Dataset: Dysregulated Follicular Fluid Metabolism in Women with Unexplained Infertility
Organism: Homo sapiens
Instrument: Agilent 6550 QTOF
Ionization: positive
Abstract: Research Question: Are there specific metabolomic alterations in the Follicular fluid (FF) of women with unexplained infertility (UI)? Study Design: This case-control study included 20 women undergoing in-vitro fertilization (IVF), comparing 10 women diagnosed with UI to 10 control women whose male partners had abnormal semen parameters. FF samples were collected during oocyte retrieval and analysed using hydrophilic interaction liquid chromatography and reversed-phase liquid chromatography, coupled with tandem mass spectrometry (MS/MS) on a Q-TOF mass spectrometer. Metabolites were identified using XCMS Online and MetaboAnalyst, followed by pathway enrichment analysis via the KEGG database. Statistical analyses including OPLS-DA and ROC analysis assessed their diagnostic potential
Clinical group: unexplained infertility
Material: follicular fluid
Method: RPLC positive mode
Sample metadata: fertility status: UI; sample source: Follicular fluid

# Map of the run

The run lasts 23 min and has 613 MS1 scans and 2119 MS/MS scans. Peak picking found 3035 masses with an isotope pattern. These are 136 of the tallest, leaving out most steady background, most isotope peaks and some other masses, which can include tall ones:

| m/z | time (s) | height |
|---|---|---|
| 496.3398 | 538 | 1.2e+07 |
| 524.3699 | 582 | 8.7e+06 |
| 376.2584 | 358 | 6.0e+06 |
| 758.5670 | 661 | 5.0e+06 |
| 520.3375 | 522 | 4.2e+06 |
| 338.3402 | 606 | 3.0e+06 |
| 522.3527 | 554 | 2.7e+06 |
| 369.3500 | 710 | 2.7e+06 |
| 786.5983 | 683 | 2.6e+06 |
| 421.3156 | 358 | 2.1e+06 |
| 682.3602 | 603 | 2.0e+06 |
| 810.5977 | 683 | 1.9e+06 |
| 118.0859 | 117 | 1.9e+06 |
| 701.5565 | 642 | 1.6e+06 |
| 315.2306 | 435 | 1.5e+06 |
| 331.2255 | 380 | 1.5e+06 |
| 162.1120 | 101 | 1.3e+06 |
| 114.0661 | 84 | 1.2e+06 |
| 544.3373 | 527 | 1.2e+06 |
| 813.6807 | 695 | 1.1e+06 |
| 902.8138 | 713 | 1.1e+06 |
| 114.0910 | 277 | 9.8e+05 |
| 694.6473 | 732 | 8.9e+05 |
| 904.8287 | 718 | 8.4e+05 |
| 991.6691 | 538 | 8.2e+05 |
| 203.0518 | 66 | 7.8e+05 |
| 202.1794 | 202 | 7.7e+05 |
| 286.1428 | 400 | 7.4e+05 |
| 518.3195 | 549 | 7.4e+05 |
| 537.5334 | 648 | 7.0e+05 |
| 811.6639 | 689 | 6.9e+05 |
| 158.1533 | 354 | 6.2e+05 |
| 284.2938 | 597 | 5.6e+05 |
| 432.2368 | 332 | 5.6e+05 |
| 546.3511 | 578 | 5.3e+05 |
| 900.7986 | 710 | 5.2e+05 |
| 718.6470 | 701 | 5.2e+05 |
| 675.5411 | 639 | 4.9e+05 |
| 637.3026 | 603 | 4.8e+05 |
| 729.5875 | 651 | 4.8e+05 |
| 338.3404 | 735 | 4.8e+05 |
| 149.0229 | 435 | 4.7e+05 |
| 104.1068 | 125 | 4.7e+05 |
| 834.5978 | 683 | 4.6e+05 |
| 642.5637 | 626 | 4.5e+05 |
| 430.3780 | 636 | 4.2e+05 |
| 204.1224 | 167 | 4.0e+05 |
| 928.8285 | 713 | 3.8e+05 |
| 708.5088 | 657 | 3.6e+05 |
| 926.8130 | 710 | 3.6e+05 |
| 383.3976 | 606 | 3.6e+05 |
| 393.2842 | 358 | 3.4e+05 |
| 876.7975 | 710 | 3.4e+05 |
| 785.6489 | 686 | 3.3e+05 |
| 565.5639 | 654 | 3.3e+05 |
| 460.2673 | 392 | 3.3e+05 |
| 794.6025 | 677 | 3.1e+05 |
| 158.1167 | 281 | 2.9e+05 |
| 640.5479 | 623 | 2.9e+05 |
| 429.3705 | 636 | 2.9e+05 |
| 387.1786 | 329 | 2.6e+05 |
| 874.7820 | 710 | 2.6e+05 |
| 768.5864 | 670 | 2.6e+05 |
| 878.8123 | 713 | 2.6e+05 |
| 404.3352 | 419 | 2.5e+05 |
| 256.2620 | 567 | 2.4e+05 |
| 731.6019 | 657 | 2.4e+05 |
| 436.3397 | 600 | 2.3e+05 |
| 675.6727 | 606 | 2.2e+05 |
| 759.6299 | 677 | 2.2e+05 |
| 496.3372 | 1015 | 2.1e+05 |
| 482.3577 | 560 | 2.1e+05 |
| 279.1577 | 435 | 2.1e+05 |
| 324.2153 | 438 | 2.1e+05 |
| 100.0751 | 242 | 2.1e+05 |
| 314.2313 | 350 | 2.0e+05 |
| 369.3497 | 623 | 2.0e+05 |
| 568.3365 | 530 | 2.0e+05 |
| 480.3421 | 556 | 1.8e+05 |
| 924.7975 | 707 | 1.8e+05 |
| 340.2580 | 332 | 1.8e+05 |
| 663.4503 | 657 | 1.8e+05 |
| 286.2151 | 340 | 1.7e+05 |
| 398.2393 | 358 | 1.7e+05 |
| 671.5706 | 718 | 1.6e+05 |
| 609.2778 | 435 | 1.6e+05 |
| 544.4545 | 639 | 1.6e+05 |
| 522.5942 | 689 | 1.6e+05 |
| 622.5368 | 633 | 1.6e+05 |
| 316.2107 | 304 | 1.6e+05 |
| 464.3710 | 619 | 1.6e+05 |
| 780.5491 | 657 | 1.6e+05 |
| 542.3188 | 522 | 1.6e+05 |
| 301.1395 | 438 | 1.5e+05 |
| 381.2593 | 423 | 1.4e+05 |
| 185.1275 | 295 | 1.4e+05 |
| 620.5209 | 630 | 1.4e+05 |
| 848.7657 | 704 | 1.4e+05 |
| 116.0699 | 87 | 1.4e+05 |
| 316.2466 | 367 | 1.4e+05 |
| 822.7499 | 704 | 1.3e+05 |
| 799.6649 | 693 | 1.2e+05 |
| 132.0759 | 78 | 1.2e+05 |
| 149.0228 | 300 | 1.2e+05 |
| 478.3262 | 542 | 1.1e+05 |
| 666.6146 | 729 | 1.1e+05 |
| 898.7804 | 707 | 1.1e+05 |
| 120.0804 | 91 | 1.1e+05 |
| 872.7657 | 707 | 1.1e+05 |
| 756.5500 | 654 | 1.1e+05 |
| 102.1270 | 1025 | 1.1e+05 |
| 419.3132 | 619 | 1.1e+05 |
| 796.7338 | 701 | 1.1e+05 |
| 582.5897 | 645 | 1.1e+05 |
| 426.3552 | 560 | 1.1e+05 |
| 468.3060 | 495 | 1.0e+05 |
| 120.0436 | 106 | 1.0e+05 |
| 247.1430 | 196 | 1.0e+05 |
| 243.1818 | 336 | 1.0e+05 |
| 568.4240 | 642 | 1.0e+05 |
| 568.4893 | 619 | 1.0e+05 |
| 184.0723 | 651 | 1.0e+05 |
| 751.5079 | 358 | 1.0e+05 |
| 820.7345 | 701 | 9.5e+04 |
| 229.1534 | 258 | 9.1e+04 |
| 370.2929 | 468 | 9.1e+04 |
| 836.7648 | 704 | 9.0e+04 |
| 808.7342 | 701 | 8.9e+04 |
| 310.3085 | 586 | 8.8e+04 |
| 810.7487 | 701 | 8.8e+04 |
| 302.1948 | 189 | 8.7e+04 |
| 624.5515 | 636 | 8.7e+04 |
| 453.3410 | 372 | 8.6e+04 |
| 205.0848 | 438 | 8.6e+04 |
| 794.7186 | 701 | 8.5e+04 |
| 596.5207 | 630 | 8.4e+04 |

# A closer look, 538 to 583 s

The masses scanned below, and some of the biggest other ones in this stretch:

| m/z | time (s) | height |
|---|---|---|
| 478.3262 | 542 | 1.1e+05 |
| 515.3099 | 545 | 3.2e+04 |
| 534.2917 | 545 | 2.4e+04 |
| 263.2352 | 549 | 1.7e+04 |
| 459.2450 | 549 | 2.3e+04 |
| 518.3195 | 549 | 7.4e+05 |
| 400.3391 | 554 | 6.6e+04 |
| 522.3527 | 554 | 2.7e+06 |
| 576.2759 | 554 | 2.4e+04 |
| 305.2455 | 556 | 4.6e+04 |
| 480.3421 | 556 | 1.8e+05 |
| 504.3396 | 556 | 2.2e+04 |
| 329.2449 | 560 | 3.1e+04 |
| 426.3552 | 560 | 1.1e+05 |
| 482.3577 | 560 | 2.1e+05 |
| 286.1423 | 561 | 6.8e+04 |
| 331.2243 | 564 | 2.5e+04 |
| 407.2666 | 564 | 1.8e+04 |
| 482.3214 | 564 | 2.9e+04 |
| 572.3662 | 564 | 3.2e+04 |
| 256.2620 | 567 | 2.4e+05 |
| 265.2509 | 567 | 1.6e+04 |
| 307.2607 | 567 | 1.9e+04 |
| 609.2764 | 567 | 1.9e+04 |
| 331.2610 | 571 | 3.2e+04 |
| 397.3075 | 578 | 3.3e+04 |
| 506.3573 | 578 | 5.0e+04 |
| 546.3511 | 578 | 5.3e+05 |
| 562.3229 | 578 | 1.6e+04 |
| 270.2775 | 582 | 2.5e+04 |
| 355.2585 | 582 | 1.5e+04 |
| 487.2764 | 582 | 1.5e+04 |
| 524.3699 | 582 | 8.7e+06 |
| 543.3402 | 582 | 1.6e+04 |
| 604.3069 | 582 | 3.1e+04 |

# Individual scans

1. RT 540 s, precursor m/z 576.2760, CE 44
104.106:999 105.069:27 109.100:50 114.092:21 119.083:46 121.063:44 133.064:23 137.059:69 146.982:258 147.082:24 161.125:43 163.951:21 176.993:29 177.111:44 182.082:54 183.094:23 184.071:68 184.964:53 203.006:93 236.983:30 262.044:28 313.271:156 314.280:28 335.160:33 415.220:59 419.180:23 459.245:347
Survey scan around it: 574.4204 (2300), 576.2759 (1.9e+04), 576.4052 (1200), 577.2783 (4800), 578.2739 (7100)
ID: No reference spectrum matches. No confident formula. Fragments with one fitting formula: 109.100 C8H13+, 104.106 C5H14NO+.

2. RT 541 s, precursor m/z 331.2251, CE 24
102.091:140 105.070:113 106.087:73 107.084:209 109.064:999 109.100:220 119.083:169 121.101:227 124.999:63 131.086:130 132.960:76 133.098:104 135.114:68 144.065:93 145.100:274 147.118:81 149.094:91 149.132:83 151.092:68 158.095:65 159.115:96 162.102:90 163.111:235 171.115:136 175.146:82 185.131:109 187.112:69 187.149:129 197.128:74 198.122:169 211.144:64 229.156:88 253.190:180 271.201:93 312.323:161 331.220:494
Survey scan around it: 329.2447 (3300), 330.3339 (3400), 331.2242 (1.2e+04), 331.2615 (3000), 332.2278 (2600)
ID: Assigned ions: 163.111 C11H15O+, 145.100 C11H13+, 121.101 C9H13+, 109.064 C7H9O+. C21H31O3+; most likely C21H30O3 as [M+H]+. No structure assigned.
Candidates for C21H30O3 [M+H]+, with the chance of each:
  testosterone acetate, CC(=O)OC1CCC2C3CCC4=CC(=O)CCC4(C)C3CCC12C, p=0.44
  Trestolone acetate, CC(=O)OC1CCC2C3C(C)CC4=CC(=O)CCC4C3CCC12C, p=0.11
  CC(=O)OC1(C)CCC2C3CCC4=CC(=O)CCC4C3CCC21C, p=0.07
  CC1CC2C3CCC4=CC(=O)CCC4C3CCC2(C)C1C(=O)CO, p=0.06
  CC(=O)OC1C(C)CC2C3CCC4=CC(=O)CCC4C3CCC21C, p=0.05
  something else, p=0.27

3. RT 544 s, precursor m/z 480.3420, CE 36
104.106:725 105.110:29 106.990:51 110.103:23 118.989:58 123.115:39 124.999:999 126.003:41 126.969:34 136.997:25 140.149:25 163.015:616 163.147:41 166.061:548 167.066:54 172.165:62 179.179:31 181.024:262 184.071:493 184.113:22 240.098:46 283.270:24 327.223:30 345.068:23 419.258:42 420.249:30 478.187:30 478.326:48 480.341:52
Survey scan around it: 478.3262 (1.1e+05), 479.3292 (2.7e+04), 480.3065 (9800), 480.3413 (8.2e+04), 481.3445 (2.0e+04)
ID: Assigned ions: 184.071 C5H15NO4P+, 163.015 C5H8O4P+, 124.999 C2H6O4P+, 104.106 C5H14NO+. C24H51NO6P+; most likely C24H50NO6P as [M+H]+. No structure assigned. Class: Glycerophospholipids.

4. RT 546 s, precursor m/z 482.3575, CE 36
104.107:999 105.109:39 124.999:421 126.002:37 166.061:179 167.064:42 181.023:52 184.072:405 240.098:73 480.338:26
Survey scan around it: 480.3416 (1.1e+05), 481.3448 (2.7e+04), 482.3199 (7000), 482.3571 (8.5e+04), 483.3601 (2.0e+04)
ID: Diagnostic: 104.107 choline. LPC O-16:0, C24H52NO6P, [M+H]+ (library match). Alternative with the same formula: PC O-16:0. Compound class: ether lysophosphatidylcholine.

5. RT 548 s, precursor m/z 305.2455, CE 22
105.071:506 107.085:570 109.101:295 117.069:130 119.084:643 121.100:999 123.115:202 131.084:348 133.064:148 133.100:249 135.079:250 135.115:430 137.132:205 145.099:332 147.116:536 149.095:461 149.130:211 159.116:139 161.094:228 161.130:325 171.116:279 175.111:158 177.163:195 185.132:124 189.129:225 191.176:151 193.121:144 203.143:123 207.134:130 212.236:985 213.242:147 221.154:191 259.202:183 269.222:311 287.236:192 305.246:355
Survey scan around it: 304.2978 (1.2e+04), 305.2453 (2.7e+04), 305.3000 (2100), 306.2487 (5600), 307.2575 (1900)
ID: Peaks explained: 149.095 C10H13O+, 147.116 C11H15+, 135.115 C10H15+, 121.100 C9H13+, 119.084 C9H11+, 107.085 C8H11+. Composition C20H33O2+; not identified further.

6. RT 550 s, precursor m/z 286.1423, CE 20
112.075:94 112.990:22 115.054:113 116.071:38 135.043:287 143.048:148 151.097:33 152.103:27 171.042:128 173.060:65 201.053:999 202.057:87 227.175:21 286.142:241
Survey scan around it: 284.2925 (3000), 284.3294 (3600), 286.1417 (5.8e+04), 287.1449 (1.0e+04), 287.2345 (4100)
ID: Losses: C5H11N (piperidine) to 201.053. [M+H]+ of Piperine (C17H19NO3); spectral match. O=C(C=CC=Cc1ccc2c(c1)OCO2)N1CCCCC1 No standard was run, so an isomer is possible. Compound class: Alkaloids and derivatives.

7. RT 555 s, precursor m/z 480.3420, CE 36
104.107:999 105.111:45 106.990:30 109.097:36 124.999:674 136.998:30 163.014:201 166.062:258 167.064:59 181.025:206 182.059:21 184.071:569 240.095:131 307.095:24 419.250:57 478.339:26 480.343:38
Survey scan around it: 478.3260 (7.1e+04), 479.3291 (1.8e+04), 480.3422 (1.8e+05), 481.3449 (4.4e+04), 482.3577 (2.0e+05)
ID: Peaks explained: 166.062 C5H13NO3P+, 124.999 C2H6O4P+, 104.107 C5H14NO+. C24H51NO6P+; most likely C24H50NO6P as [M+H]+. No structure assigned. Class: Glycerophospholipids.

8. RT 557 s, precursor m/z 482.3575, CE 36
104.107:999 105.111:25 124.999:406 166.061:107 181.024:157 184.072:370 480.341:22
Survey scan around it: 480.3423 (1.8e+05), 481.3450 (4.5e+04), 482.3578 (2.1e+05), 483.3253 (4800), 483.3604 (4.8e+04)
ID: Diagnostic: 104.107 choline. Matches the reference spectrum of LPC O-16:0: C24H52NO6P, ion [M+H]+. The isomer PC O-16:0 fits about as well. Compound class: ether lysophosphatidylcholine.

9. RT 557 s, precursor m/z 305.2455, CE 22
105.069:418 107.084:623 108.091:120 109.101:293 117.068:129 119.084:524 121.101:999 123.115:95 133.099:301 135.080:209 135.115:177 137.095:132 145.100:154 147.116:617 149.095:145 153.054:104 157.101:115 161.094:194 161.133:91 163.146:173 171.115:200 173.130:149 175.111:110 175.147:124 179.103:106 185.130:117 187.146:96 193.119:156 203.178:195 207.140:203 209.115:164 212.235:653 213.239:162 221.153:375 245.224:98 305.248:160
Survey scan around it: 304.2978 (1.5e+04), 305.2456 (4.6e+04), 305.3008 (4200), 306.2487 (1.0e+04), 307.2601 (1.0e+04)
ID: Assigned ions: 221.153 C14H21O2+, 147.116 C11H15+, 121.101 C9H13+, 119.084 C9H11+, 107.084 C8H11+, 105.069 C8H9+. Composition C20H33O2+; not identified further.

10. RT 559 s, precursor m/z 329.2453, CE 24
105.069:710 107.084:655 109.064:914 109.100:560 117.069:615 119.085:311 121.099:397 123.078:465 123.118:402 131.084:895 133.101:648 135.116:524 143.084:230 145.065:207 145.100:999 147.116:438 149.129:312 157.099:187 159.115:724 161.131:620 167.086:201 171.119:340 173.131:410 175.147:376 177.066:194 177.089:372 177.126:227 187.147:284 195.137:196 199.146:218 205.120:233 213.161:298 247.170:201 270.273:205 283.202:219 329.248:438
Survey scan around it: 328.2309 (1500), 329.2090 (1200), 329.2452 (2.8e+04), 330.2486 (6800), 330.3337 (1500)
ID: Fragments: 159.115 C12H15+, 145.100 C11H13+, 109.064 C7H9O+. Composition C22H33O2+; not identified further.

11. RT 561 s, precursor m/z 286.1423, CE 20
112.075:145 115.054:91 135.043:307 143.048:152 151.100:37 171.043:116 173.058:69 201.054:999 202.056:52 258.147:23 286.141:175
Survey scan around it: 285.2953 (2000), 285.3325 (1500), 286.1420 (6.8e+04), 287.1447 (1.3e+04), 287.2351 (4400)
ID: Losses: C5H11N (piperidine) to 201.054. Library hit: Piperine; C17H19NO3; [M+H]+; O=C(C=CC=Cc1ccc2c(c1)OCO2)N1CCCCC1. Stereochemistry is not determined.

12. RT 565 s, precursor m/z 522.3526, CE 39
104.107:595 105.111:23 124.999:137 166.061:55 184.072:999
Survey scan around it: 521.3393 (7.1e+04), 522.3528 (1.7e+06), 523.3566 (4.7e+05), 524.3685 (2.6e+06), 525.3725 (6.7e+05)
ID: Assigned product ions: 184.072 C5H15NO4P+, 104.107 C5H14NO+. [M+H]+ of LPC 18:1, C26H52NO7P (rule-based lipid annotation). The chain is known only by its carbons and double bonds.

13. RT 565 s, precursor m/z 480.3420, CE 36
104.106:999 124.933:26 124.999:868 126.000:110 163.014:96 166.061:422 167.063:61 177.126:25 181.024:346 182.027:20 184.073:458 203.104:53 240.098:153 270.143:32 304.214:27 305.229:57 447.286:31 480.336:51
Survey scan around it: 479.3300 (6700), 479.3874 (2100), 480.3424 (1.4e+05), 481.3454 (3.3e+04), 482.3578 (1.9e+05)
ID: Assigned product ions: 184.073 C5H15NO4P+, 166.061 C5H13NO3P+, 124.999 C2H6O4P+, 104.106 C5H14NO+. Tentative: LPC O-16:1 (C24H50NO6P, [M+H]+). Belongs to ether lysophosphatidylcholine.

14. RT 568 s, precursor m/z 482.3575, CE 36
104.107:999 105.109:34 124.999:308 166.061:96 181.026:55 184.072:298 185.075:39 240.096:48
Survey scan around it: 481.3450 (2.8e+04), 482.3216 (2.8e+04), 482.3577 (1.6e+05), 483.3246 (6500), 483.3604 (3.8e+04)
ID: Assigned ions: 184.072 C5H15NO4P+, 181.026 C5H10O5P+, 124.999 C2H6O4P+, 104.107 C5H14NO+. LPC O-16:0, C24H52NO6P, [M+H]+ (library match). The spectrum does not separate it from PC O-16:0. Class: ether lysophosphatidylcholine.

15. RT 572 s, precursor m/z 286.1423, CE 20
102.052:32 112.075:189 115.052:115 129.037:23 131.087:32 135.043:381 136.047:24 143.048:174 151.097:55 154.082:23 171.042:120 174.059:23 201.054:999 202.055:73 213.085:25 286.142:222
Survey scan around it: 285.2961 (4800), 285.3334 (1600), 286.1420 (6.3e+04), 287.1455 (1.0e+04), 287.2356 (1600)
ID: Assigned ions: 201.054 C12H9O3+, 135.043 C8H7O2+. Neutral formula C17H19NO3 ([M+H]+); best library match Piperine, SMILES c12ccc(C=CC=CC(=O)N3CCCCC3)cc1OCO2.

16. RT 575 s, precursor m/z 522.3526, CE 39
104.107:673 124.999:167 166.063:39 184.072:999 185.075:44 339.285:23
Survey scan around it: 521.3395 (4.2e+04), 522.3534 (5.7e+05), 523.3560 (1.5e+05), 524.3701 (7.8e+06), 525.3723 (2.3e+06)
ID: Assigned product ions: 184.072 C5H15NO4P+, 104.107 C5H14NO+. Fragments are those of a lysophosphatidylcholine. Mass fits LPC 18:1, C26H52NO7P, as [M+H]+. Double-bond position and branching are not determined.

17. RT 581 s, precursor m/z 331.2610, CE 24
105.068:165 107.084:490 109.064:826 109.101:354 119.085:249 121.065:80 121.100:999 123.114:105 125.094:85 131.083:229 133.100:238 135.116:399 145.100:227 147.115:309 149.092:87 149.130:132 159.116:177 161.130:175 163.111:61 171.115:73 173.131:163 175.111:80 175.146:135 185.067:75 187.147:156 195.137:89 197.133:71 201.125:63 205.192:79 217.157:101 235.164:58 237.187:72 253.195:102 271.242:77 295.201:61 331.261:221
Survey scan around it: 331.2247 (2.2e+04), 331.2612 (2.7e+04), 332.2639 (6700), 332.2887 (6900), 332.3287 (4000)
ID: Assigned ions: 147.115 C11H15+, 135.116 C10H15+, 121.100 C9H13+, 109.101 C8H13+, 109.064 C7H9O+, 107.084 C8H11+. C22H35O2+; most likely C22H34O2 as [M+H]+. No structure assigned.

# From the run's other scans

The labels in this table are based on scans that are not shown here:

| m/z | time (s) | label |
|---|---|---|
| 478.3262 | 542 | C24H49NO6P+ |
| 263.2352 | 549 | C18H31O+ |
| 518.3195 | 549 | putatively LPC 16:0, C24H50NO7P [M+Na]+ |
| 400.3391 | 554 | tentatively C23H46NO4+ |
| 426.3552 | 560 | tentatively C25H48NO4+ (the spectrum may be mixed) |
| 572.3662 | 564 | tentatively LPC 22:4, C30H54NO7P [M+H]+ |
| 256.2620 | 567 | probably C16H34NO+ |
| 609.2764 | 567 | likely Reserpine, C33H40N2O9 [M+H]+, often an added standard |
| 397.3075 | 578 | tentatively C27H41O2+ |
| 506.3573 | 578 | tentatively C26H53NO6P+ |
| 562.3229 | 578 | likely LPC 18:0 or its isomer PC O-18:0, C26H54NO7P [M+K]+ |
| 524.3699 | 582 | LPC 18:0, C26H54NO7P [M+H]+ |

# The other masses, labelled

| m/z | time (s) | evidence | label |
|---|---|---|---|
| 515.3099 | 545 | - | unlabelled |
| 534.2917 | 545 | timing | probably [M+K]+ of the molecule that gives 518.3195 (putatively LPC 16:0) |
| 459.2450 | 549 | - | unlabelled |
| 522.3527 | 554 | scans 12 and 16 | LPC 18:1, C26H52NO7P [M+H]+ |
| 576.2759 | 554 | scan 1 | unlabelled |
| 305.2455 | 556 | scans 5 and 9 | C20H33O2+ |
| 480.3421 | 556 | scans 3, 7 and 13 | tentatively LPC O-16:1 or an isomer, C24H50NO6P [M+H]+ |
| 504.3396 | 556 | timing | probably [M+Na]+ of the molecule that gives 482.3577 (putatively LPC O-16:0 or an isomer) |
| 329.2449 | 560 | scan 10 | C22H33O2+ |
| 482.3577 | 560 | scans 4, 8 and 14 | putatively LPC O-16:0 or an isomer, C24H52NO6P [M+H]+ |
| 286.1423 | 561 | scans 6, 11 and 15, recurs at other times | putatively Piperine, C17H19NO3 [M+H]+ (perhaps background, or a peak's tail) |
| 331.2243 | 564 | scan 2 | probably C21H30O3 [M+H]+ |
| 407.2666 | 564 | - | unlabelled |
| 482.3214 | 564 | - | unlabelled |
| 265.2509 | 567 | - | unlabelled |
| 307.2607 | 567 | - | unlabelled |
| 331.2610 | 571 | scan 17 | probably C22H34O2 [M+H]+ |
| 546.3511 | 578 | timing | probably [M+Na]+ of the molecule that gives 524.3699 (LPC 18:0) |
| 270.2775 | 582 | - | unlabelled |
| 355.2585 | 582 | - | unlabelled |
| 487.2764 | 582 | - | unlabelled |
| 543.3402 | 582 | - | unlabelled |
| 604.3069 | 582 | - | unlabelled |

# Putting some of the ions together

- At 549 s, 2 masses probably come from one molecule, putatively LPC 16:0 (C24H50NO7P): 518.3195 [M+Na]+ and 534.2917 [M+K]+.
- At 560 s, 2 masses probably come from one molecule, putatively LPC O-16:0 or an isomer (C24H52NO6P): 482.3577 [M+H]+ and 504.3396 [M+Na]+.
- At 582 s, 2 masses probably come from one molecule, LPC 18:0 (C26H54NO7P): 524.3699 [M+H]+ and 546.3511 [M+Na]+.